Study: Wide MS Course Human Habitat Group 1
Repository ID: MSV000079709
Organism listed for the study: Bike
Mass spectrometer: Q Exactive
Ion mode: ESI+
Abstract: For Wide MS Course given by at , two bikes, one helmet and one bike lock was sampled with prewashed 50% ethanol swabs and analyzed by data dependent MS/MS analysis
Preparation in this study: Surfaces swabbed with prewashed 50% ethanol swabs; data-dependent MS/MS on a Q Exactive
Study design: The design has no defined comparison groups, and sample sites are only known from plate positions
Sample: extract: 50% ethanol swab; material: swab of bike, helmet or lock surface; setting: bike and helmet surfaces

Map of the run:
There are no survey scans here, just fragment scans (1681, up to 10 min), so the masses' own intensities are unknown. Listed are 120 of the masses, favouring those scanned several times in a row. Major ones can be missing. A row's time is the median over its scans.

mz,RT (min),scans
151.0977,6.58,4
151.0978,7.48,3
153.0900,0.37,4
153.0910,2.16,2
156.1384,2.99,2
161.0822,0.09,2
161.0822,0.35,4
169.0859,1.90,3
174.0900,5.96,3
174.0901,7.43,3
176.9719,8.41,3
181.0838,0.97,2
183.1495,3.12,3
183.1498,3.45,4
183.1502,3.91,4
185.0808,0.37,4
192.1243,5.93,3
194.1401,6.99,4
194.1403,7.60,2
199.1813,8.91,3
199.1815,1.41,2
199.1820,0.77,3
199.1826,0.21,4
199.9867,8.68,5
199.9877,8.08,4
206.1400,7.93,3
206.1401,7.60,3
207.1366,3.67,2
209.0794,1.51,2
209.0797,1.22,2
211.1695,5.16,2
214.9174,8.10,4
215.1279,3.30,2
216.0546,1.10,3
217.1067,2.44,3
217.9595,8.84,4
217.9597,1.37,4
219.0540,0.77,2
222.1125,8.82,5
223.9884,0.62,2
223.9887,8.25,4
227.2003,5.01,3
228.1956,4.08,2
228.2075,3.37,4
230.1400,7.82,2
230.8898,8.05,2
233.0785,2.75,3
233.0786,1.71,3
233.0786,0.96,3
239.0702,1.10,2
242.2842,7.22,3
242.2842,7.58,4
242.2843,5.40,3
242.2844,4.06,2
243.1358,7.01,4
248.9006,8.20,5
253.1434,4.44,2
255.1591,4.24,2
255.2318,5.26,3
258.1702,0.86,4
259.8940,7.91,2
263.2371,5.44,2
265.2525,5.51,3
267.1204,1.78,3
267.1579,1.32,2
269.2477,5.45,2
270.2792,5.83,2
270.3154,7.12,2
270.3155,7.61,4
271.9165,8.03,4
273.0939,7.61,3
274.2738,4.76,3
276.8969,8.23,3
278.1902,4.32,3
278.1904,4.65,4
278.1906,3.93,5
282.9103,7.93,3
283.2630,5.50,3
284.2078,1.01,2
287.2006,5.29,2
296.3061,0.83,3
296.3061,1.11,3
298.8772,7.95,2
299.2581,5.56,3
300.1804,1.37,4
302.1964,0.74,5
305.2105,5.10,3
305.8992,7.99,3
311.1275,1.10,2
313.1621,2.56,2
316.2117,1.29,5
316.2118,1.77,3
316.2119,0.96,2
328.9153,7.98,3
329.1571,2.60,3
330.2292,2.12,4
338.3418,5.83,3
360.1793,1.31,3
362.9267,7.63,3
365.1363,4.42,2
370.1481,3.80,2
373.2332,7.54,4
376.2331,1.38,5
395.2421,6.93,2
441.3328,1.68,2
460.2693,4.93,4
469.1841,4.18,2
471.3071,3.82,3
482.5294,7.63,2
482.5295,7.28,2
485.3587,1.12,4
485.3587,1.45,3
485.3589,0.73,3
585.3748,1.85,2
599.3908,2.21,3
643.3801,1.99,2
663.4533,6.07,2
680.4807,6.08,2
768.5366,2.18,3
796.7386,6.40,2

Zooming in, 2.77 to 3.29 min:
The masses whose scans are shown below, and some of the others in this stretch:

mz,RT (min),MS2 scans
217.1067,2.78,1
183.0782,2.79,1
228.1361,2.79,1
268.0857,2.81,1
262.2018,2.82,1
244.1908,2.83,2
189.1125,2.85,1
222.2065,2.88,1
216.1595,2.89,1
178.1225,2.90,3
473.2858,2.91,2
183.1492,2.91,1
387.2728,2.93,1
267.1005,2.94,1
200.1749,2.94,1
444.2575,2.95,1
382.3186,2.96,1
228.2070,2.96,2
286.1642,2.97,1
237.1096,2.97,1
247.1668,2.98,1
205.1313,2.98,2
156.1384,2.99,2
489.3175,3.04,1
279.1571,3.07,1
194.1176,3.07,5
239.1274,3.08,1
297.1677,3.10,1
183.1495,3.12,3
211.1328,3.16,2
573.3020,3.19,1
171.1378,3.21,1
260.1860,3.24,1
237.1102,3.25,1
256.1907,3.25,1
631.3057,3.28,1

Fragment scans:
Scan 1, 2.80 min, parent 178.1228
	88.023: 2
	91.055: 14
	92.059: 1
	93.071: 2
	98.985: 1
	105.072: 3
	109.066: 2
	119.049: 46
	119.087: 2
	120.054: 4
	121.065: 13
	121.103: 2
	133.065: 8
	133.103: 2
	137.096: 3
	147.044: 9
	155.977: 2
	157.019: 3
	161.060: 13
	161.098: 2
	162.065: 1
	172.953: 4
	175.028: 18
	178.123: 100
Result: Ion formula C11H16NO+; adduct and structure open. Estimated probability 1.00.
Peaks: 178.123: C11H16NO+ precursor; 137.096: C9H13O+ (loss of C2H3N); 133.065: C9H9O+ (loss of C2H7N); 121.065: C8H9O+ (loss of C3H7N); 119.049: C8H7O+ (loss of C3H9N); 91.055: C7H7+ (loss of C4H9NO)

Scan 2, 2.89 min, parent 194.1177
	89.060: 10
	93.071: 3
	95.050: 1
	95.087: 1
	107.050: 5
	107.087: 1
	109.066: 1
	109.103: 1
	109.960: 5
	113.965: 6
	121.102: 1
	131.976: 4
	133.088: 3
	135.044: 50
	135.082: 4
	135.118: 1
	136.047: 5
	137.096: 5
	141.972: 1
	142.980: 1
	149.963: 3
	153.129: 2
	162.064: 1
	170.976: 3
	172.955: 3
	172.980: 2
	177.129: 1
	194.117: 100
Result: Ion formula C11H16NO2+; adduct and structure open. Estimated probability 0.99.
Peaks: 194.117: C11H16NO2+ precursor; 137.096: C9H13O+ (loss of C2H3NO); 135.044: C8H7O2+ (loss of C3H9N); 107.050: C7H7O+ (loss of C4H9NO)

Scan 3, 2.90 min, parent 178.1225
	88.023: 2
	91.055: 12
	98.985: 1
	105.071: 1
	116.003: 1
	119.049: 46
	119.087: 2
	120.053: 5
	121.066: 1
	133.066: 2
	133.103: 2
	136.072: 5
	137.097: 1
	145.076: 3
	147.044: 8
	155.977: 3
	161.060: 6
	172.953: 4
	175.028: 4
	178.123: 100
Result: Ion formula C11H16NO+; adduct and structure open. Estimated probability 1.00.
Peaks: 178.123: C11H16NO+ precursor; 119.049: C8H7O+ (loss of C3H9N); 91.055: C7H7+ (loss of C4H9NO)

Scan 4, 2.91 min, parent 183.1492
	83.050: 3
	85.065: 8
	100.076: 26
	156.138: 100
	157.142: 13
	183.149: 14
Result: Ion C10H19N2O+, likely [M+H]+ of C10H18N2O; structure open. Estimated probability 0.99.
Peaks: 183.149: C10H19N2O+ precursor; 156.138: C9H18NO+ (loss of HCN); 100.076: C5H10NO+ (loss of C5H9N); 85.065: C5H9O+ (loss of C5H10N2)

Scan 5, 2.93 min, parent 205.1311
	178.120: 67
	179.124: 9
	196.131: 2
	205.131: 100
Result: Comes out with scan 4, and the two masses fit one molecule, C10H18N2O, as [M+H]+ there and [M+Na]+ here. That would make the ion C10H18N2NaO+.
Peaks: 205.131: C10H18N2NaO+ precursor; 178.120: C9H17NNaO+ (loss of HCN)

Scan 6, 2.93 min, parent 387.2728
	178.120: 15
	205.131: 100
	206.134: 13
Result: Elutes with scan 4, and together they fit one molecule, C10H18N2O, as [M+H]+ there and [2M+Na]+ here. The ion is then C20H36N4NaO2+.
Peaks: 205.131: C10H18N2NaO+; 178.120: C9H17NNaO+

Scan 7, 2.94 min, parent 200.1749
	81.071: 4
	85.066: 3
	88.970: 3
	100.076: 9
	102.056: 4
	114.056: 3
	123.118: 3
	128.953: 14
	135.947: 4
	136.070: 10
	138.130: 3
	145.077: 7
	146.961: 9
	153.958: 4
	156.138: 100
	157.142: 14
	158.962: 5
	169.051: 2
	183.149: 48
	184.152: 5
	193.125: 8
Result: Ion formula C10H22N3O+; adduct and structure open. Estimated probability 0.97.
Peaks: 183.149: C10H19N2O+ (loss of NH3); 156.138: C9H18NO+ (loss of CH4N2); 100.076: C5H10NO+

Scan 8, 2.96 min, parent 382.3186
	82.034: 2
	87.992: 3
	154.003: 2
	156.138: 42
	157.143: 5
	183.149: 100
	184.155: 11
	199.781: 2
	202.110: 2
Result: Comes out with scan 4, and the two masses fit one molecule, C10H18N2O, as [M+H]+ there and [2M+NH4]+ here. So this ion is probably C20H40N5O2+.
Peaks: 183.149: C10H19N2O+; 156.138: C9H18NO+

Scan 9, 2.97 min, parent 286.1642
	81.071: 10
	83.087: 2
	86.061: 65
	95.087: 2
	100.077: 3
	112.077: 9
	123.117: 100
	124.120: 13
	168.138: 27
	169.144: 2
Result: Ion C14H24NO5+, likely [M+H]+ of C14H23NO5; structure open. Estimated probability 0.98.
Peaks: 168.138: C10H18NO+; 123.117: C9H15+; 86.061: C4H8NO+
Possible structures for C14H23NO5 [M+H]+ (probability): CC1(C)CC(OC(=O)CCC(=O)O)CC(C)(C)N1C=O (in silico) 21%; none of these 79%

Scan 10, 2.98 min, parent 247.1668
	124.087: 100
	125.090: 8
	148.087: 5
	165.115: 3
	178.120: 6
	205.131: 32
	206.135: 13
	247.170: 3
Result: Tentative composition C12H19N6+. The call may need more than this one scan. Estimated probability 0.72.
Peaks: 247.170: C12H19N6+ precursor; 148.087: C8H10N3+ (loss of C4H9N3); 124.087: C6H10N3+

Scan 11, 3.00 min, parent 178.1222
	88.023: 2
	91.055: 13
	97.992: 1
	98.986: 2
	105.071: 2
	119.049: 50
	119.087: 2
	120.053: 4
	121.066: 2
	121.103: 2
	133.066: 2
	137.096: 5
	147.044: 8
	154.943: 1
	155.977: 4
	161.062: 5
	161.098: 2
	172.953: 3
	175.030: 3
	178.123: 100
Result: Ion formula C11H16NO+; adduct and structure open. Estimated probability 1.00.
Peaks: 178.123: C11H16NO+ precursor; 137.096: C9H13O+ (loss of C2H3N); 119.049: C8H7O+ (loss of C3H9N); 91.055: C7H7+ (loss of C4H9NO)

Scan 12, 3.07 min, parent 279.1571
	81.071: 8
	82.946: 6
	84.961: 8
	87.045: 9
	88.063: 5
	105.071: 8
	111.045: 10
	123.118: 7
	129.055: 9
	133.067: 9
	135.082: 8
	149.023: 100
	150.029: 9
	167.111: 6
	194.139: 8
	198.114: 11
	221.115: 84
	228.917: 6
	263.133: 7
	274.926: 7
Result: Fragments with one fitting formula: 129.055 C6H9O3+, 111.045 C6H7O2+. No formula scored well. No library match.

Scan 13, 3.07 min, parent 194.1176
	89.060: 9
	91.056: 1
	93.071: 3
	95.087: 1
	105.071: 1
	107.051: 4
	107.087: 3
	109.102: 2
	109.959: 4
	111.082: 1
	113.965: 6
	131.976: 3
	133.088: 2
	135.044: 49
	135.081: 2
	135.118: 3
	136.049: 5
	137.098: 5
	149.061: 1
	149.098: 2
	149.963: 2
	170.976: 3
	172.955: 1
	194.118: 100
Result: Ion formula C11H16NO2+; adduct and structure open. Estimated probability 0.99.
Peaks: 194.118: C11H16NO2+ precursor; 135.044: C8H7O2+ (loss of C3H9N)

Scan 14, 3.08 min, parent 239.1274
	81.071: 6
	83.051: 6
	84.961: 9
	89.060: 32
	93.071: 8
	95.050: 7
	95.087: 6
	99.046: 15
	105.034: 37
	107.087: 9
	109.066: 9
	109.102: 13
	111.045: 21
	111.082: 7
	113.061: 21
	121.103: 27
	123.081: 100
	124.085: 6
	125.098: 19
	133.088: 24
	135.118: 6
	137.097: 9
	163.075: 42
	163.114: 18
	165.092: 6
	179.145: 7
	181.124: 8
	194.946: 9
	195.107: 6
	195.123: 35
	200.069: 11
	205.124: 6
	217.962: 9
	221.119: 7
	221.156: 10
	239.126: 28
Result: Tentative composition C13H19O4+. Estimated probability 0.84.
Peaks: 239.126: C13H19O4+ precursor; 165.092: C10H13O2+ (loss of C3H6O2); 163.075: C10H11O2+ (loss of C3H8O2); 137.097: C9H13O+; 135.118: C10H15+; 123.081: C8H11O+; 111.082: C7H11O+; 111.045: C6H7O2+; 109.102: C8H13+; 107.087: C8H11+; 105.034: C7H5O+; 95.087: C7H11+; 95.050: C6H7O+; 93.071: C7H9+; 89.060: C4H9O2+; 81.071: C6H9+

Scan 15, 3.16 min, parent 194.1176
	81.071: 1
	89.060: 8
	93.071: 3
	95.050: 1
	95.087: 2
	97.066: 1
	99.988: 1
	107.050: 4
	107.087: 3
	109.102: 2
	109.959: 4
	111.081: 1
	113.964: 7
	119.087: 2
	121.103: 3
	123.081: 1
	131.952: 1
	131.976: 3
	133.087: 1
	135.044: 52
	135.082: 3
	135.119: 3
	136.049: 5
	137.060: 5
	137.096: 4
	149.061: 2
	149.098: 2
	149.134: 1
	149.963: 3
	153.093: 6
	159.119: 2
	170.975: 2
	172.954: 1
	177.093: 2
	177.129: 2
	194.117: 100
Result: Ion formula C11H16NO2+; adduct and structure open. Estimated probability 0.99.
Peaks: 194.117: C11H16NO2+ precursor; 137.096: C9H13O+ (loss of C2H3NO); 137.060: C8H9O2+ (loss of C3H7N); 135.044: C8H7O2+ (loss of C3H9N)

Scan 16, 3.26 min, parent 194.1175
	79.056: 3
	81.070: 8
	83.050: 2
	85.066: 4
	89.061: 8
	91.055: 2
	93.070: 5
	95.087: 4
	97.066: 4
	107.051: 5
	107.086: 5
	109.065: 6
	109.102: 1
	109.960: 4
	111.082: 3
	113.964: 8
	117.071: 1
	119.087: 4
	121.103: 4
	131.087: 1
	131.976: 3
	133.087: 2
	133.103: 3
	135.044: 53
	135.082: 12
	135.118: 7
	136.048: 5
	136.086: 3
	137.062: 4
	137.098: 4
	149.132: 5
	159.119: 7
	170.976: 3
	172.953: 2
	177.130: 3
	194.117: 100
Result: Ion formula C11H16NO2+; adduct and structure open. Estimated probability 1.00.
Peaks: 194.117: C11H16NO2+ precursor; 135.044: C8H7O2+ (loss of C3H9N); 109.065: C7H9O+ (loss of C4H7NO); 107.086: C8H11+ (loss of C3H5NO2); 93.070: C7H9+; 81.070: C6H9+

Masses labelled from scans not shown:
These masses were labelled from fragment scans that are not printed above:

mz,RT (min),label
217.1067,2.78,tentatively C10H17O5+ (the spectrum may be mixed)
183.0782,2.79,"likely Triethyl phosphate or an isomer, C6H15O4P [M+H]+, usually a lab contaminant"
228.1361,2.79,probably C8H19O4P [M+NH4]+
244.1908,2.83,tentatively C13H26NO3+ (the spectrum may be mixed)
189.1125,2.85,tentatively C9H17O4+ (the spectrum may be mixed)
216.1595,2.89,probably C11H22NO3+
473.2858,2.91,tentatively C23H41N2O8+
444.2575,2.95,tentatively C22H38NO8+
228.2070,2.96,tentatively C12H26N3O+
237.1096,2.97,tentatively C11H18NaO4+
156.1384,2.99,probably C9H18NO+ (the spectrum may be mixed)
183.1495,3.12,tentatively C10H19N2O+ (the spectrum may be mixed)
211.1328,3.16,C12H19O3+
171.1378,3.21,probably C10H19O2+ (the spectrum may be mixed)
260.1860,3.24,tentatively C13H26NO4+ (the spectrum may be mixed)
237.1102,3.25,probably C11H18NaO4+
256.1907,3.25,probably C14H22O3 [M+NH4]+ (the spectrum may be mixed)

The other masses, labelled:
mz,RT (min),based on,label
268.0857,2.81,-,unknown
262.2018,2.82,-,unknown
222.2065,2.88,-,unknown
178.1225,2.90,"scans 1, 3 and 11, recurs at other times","C11H16NO+ (perhaps background, or a peak's tail)"
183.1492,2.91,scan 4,probably C10H18N2O [M+H]+
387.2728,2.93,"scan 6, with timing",probably [2M+Na]+ of the molecule that gives 183.1492 (C10H18N2O)
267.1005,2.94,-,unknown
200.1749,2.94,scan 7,C10H22N3O+
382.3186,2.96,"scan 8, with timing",probably [2M+NH4]+ of the molecule that gives 183.1492 (C10H18N2O)
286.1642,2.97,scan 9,probably C14H23NO5 [M+H]+
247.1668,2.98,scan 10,tentatively C12H19N6+
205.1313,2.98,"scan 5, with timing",probably [M+Na]+ of the molecule that gives 183.1492 (C10H18N2O)
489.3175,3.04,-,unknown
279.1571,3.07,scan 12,unknown
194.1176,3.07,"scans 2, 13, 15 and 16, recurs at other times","C11H16NO2+ (perhaps background, or a peak's tail)"
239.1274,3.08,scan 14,tentatively C13H19O4+
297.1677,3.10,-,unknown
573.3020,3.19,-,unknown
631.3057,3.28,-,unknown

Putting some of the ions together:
- At 2.91 min, 4 masses probably come from one molecule, C10H18N2O: 183.1492 [M+H]+, 205.1313 [M+Na]+, 387.2728 [2M+Na]+ and 382.3186 [2M+NH4]+.